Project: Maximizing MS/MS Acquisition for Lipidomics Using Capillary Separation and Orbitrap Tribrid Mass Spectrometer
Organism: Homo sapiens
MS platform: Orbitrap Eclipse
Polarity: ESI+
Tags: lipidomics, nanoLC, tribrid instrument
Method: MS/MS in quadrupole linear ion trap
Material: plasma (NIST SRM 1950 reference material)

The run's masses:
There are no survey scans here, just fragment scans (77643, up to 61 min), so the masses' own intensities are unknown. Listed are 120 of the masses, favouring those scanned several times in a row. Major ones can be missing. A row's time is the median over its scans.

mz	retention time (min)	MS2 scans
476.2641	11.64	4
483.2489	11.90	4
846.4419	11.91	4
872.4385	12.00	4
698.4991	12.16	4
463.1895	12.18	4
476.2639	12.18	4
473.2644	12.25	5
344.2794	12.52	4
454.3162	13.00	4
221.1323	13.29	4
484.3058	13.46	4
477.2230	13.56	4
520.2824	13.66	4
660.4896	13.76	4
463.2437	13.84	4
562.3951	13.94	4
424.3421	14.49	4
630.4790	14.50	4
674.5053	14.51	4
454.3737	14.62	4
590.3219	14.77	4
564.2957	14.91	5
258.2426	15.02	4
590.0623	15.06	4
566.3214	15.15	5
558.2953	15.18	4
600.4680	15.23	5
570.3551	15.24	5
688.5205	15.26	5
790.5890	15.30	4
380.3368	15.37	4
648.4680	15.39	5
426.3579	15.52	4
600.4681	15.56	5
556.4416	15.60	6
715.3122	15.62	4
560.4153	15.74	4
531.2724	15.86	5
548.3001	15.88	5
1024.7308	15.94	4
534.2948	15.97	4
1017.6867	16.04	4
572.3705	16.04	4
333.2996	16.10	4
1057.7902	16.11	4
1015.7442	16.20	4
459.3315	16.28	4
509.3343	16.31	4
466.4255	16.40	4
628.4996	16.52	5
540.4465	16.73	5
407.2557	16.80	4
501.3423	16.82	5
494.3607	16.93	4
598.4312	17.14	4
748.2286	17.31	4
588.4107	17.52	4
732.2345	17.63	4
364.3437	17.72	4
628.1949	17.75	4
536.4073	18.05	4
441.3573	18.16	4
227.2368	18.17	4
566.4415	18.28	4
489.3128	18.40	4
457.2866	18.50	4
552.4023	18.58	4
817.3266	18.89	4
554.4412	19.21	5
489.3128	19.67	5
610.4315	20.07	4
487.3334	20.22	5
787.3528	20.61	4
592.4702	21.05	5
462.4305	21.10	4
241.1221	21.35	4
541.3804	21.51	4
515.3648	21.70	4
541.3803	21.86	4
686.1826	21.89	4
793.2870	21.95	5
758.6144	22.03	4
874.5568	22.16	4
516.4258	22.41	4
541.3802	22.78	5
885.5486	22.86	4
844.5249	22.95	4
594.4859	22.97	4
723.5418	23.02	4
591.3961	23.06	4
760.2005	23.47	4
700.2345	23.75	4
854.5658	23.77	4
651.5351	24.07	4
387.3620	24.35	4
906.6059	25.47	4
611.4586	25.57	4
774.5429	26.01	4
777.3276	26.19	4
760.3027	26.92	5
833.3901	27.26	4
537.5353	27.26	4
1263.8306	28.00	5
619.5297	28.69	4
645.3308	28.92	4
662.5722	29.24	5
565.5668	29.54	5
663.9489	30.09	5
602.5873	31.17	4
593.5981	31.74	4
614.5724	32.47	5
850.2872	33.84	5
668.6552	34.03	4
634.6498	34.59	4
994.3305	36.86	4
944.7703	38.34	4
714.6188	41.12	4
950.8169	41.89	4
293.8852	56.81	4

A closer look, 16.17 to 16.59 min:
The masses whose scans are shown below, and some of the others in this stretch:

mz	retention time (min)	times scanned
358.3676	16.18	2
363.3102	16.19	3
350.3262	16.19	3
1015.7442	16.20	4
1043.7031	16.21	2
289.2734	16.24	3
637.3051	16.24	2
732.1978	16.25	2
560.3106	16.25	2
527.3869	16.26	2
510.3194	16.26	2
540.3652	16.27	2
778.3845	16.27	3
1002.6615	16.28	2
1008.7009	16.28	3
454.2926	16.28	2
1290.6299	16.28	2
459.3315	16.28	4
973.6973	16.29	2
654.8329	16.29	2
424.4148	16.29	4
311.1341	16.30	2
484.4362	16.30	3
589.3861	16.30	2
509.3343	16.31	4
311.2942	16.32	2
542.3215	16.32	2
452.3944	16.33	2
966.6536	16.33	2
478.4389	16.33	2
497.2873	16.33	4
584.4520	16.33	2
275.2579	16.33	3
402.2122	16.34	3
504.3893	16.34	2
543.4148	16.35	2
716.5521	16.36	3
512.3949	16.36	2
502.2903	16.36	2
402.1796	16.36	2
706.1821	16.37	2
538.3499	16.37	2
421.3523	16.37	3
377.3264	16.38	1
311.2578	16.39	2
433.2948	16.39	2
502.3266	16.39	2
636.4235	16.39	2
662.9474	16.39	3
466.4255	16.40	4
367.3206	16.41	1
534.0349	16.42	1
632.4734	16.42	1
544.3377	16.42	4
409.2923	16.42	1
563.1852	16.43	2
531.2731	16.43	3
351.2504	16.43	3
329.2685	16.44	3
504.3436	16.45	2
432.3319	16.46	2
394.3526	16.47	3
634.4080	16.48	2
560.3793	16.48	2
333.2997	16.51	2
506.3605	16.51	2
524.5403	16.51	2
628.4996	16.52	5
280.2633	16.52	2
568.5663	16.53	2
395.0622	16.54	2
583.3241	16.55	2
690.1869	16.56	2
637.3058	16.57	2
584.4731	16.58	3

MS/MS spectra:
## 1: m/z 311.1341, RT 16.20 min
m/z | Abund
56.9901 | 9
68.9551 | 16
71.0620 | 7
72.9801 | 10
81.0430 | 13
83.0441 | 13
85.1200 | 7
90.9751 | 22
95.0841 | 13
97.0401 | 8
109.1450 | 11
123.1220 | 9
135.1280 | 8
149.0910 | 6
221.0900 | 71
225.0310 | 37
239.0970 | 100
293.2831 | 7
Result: Likely siloxane background ion. This scan alone may not settle the call.

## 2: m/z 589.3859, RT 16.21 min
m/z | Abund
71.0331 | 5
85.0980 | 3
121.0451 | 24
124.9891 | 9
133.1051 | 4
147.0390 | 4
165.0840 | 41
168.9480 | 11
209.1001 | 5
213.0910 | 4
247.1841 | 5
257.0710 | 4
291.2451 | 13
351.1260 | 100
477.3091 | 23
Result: Tentative composition C31H58O8P+. This scan alone may not settle the call. Much of the strong signal is not assigned to this ion.

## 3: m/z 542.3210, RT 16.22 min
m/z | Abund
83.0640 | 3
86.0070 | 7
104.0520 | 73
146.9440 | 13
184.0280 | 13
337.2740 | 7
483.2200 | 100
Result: Composition C26H50NNaO7P+; not identified further. This ion alone may not settle the call. Much of the strong signal is not assigned to this ion.

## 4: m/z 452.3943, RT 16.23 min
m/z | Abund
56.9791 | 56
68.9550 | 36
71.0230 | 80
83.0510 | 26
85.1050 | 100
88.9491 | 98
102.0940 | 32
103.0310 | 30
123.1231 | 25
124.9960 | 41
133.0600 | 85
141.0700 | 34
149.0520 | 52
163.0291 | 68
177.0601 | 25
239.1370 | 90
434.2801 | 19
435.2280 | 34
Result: No confident formula. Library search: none.

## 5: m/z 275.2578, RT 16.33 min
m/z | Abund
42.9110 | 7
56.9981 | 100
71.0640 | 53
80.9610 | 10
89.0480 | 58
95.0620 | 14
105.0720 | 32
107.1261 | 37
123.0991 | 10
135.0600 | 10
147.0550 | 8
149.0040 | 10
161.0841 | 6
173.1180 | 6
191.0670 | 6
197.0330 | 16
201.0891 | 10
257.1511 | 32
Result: Composition C16H35O3+; not identified further. This scan alone may not settle the call. Much of the strong signal is not assigned to this ion.

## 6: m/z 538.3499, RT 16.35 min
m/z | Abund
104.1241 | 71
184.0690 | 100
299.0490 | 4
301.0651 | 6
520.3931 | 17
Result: Tentative composition C26H53NO8P+.

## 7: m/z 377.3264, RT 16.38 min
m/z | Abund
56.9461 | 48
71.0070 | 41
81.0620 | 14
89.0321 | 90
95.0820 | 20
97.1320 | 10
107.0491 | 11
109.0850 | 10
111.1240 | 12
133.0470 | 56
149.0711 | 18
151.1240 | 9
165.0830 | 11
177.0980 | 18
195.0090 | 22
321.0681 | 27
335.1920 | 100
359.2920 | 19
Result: Composition C21H45O5+; not identified further. This scan alone may not settle the call. Much of the strong signal is not assigned to this ion.

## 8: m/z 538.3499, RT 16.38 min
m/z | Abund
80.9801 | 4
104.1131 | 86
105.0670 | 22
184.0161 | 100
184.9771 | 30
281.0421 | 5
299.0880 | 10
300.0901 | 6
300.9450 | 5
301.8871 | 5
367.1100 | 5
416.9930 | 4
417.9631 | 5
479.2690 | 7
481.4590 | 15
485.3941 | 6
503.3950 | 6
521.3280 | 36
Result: Tentative composition C26H53NO8P+. This scan alone may not settle the call.

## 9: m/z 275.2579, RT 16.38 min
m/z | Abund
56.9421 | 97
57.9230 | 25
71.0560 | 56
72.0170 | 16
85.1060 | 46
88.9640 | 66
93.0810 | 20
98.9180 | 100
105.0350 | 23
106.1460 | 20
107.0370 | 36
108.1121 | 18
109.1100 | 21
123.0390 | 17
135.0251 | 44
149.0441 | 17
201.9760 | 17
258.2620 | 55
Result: Composition C16H35O3+; not identified further. This scan alone may not settle the call. Much of the strong signal is not assigned to this ion.

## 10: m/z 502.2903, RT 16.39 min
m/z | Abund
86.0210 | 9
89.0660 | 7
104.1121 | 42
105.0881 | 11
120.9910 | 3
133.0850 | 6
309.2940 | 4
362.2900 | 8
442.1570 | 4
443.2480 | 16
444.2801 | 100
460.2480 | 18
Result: Composition C23H46NNaO7P+; not identified further. This scan alone may not settle the call. Much of the strong signal is not assigned to this ion.

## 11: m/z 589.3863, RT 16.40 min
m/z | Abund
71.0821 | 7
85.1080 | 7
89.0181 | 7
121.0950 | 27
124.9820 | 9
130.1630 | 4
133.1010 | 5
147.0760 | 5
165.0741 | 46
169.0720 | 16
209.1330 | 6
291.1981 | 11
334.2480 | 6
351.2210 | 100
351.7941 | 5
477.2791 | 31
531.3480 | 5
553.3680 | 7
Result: Tentative composition C31H58O8P+. This scan alone may not settle the call.

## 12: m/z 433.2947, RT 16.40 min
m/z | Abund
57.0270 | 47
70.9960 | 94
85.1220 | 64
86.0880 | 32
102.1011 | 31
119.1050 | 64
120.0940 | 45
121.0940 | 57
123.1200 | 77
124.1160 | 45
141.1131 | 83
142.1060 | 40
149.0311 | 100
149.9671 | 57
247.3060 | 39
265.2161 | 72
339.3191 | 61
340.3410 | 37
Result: Tentative composition C26H41O5+. Much of the strong signal is not assigned to this ion.

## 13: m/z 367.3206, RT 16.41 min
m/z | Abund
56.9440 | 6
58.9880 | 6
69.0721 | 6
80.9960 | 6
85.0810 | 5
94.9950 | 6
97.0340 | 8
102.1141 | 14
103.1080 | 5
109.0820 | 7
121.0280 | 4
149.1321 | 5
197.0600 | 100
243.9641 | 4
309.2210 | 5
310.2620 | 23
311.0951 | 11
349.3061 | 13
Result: Tentative composition C23H43O3+.

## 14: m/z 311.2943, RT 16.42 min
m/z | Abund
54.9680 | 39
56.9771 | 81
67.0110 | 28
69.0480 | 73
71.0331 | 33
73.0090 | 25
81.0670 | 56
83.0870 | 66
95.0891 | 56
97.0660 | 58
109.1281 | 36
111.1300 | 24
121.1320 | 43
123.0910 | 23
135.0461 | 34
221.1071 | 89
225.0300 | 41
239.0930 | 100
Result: Tentative composition C20H39O2+. The call may need more than this one scan. Much of the strong signal is not assigned to this ion.

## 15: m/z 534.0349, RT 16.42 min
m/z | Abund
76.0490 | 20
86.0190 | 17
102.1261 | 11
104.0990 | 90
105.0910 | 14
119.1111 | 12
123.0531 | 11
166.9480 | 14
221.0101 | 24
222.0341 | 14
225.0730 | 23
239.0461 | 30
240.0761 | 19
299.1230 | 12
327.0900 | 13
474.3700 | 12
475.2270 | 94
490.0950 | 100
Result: No confident formula. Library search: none.

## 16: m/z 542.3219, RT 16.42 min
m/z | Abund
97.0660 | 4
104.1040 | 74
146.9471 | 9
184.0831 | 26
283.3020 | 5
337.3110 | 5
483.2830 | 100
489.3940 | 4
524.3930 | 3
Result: Tentative composition C26H50NNaO7P+.

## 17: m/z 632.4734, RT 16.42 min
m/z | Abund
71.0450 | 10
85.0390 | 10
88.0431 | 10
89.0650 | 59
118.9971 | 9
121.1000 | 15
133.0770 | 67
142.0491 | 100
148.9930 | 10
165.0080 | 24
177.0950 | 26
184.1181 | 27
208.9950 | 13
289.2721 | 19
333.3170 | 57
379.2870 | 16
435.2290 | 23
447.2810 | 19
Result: No confident formula. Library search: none.

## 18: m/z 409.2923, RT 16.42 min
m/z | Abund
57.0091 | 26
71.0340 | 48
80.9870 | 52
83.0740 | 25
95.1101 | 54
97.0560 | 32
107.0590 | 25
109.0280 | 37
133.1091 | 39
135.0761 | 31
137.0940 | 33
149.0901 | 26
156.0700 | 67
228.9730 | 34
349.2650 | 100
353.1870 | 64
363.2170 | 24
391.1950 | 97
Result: No confident formula. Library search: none.

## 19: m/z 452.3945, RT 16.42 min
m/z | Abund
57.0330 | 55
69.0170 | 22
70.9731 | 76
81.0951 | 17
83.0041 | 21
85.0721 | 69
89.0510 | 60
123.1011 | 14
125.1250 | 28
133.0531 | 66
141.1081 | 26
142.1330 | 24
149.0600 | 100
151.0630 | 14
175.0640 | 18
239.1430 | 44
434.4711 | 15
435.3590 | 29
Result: No confident formula. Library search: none.

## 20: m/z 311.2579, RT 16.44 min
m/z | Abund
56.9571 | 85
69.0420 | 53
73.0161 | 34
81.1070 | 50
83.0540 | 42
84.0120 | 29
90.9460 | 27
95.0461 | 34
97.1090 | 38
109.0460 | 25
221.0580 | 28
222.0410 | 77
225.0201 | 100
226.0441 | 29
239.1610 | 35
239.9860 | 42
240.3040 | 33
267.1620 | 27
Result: Composition C19H35O3+; not identified further. This scan alone may not settle the call. Much of the strong signal is not assigned to this ion.

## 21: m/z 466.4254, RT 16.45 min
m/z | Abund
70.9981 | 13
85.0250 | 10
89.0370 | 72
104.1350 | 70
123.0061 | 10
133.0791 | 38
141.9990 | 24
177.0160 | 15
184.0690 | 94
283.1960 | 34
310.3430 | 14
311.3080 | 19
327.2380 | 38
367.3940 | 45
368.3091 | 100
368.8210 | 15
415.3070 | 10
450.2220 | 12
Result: Composition C29H56NO3+; not identified further. This scan alone may not settle the call. Much of the strong signal is not assigned to this ion.

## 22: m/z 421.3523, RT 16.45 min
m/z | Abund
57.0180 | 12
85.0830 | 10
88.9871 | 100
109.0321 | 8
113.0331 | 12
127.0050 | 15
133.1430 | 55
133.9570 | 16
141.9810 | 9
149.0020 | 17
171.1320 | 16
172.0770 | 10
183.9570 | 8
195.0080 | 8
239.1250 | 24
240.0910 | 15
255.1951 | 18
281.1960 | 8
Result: Composition C23H49O6+; not identified further. This scan alone may not settle the call. Much of the strong signal is not assigned to this ion.

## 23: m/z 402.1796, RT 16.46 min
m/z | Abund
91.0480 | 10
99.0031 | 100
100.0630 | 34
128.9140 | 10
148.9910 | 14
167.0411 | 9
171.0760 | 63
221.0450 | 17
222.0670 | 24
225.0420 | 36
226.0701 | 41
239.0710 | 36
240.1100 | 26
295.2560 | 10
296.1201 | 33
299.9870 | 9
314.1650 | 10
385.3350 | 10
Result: No confident formula. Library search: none.

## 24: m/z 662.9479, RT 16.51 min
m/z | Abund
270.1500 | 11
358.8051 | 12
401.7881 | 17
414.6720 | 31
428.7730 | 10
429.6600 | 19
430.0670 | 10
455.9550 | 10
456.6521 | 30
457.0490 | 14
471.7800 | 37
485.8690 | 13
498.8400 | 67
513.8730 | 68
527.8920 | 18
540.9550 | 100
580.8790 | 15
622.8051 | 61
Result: Likely inorganic or metal-containing ion.

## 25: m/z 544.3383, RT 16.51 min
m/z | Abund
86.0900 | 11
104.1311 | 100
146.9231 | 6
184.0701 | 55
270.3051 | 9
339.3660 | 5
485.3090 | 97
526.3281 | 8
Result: Tentative composition C26H52NNaO7P+. This scan alone may not settle the call. Much of the strong signal is not assigned to this ion.

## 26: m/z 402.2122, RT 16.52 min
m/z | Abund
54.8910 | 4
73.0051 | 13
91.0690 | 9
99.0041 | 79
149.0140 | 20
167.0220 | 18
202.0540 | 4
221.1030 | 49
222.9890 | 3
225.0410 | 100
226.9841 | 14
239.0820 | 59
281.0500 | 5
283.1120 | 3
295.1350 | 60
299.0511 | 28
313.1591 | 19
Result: Likely siloxane background ion. This scan alone may not settle the call.

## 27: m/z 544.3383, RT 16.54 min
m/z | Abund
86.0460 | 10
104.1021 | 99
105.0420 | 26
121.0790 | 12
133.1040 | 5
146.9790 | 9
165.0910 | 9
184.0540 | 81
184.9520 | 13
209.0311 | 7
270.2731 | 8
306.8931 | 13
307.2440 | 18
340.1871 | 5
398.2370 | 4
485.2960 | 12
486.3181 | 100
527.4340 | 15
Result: Tentative composition C28H51NO7P+. This scan alone may not settle the call. Much of the strong signal is not assigned to this ion.

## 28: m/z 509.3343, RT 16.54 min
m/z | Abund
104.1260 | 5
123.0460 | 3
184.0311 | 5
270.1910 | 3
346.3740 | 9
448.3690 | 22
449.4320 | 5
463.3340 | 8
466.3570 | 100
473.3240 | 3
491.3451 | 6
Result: Tentative composition C24H50N2O7P+. This scan alone may not settle the call.

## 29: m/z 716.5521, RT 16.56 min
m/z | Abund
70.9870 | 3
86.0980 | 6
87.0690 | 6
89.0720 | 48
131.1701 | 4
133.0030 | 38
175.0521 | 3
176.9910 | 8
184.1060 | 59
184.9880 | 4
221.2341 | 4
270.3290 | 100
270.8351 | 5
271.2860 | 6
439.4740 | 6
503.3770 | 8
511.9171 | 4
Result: Tentative composition C36H78NO12+. This scan alone may not settle the call. Much of the strong signal is not assigned to this ion.

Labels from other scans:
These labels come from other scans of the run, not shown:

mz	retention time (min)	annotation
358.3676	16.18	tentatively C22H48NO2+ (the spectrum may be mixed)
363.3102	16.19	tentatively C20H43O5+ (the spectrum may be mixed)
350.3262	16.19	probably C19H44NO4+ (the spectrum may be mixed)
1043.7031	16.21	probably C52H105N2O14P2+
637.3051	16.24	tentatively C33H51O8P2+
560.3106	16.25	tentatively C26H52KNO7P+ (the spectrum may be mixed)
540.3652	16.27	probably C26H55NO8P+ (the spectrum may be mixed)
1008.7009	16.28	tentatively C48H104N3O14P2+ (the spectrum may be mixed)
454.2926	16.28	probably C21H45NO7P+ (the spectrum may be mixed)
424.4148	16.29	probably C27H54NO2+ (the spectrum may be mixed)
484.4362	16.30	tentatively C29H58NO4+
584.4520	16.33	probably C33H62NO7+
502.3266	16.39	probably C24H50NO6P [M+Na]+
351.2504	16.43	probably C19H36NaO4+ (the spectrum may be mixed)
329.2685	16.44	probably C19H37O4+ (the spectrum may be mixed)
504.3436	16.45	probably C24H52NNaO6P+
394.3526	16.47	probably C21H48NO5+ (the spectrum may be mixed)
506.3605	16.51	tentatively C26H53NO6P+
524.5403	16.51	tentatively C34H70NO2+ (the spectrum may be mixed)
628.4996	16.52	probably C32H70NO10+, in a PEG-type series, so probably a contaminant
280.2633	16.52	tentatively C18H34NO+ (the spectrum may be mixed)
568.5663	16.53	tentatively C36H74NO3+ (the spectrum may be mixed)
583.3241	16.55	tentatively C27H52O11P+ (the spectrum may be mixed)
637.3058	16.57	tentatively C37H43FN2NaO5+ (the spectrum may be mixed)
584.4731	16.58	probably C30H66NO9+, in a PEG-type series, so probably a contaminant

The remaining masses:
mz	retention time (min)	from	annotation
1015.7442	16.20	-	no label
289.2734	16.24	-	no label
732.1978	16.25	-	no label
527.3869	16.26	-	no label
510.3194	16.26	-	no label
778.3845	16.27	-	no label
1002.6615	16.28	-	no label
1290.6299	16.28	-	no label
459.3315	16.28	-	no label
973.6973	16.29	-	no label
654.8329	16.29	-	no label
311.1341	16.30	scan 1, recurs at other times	probably a siloxane background ion (perhaps background, or a peak's tail)
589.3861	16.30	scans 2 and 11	tentatively C31H58O8P+ (the spectrum may be mixed)
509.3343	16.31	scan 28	tentatively C24H50N2O7P+
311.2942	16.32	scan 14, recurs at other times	tentatively C20H39O2+ (the spectrum may be mixed) (perhaps background, or a peak's tail)
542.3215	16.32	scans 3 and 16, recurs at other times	probably C26H50NNaO7P+ (the spectrum may be mixed) (perhaps background, or a peak's tail)
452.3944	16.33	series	probably a PEG-type polymer or detergent, one of a series 44.026 Da apart in neutral mass
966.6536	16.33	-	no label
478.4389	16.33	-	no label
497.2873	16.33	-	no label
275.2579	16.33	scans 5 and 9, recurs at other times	probably C16H35O3+ (the spectrum may be mixed) (perhaps background, or a peak's tail)
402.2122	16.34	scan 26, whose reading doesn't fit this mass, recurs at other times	no label (perhaps background, or a peak's tail)
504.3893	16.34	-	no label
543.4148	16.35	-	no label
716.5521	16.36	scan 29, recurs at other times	tentatively C36H78NO12+ (the spectrum may be mixed) (perhaps background, or a peak's tail)
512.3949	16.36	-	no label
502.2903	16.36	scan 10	probably C23H46NNaO7P+ (the spectrum may be mixed)
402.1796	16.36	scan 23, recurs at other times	no label (perhaps background, or a peak's tail)
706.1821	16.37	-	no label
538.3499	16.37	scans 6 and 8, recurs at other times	tentatively C26H53NO8P+ (perhaps background, or a peak's tail)
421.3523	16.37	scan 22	probably C23H49O6+ (the spectrum may be mixed)
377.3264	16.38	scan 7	probably C21H45O5+ (the spectrum may be mixed)
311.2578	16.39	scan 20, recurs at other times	probably C19H35O3+ (the spectrum may be mixed) (perhaps background, or a peak's tail)
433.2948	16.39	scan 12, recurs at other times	tentatively C26H41O5+ (the spectrum may be mixed) (perhaps background, or a peak's tail)
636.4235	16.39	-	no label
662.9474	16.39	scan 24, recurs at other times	probably an inorganic or metal-containing ion (perhaps background, or a peak's tail)
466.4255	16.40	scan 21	probably C29H56NO3+ (the spectrum may be mixed)
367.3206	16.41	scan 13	tentatively C23H43O3+
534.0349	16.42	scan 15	no label
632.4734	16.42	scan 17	no label
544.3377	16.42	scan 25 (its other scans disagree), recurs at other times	tentatively C26H52NNaO7P+ (the spectrum may be mixed) (perhaps background, or a peak's tail)
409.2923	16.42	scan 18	no label
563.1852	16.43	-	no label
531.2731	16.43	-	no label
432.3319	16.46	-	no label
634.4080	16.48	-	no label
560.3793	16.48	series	probably a PEG-type polymer or detergent, one of a series 44.026 Da apart in neutral mass
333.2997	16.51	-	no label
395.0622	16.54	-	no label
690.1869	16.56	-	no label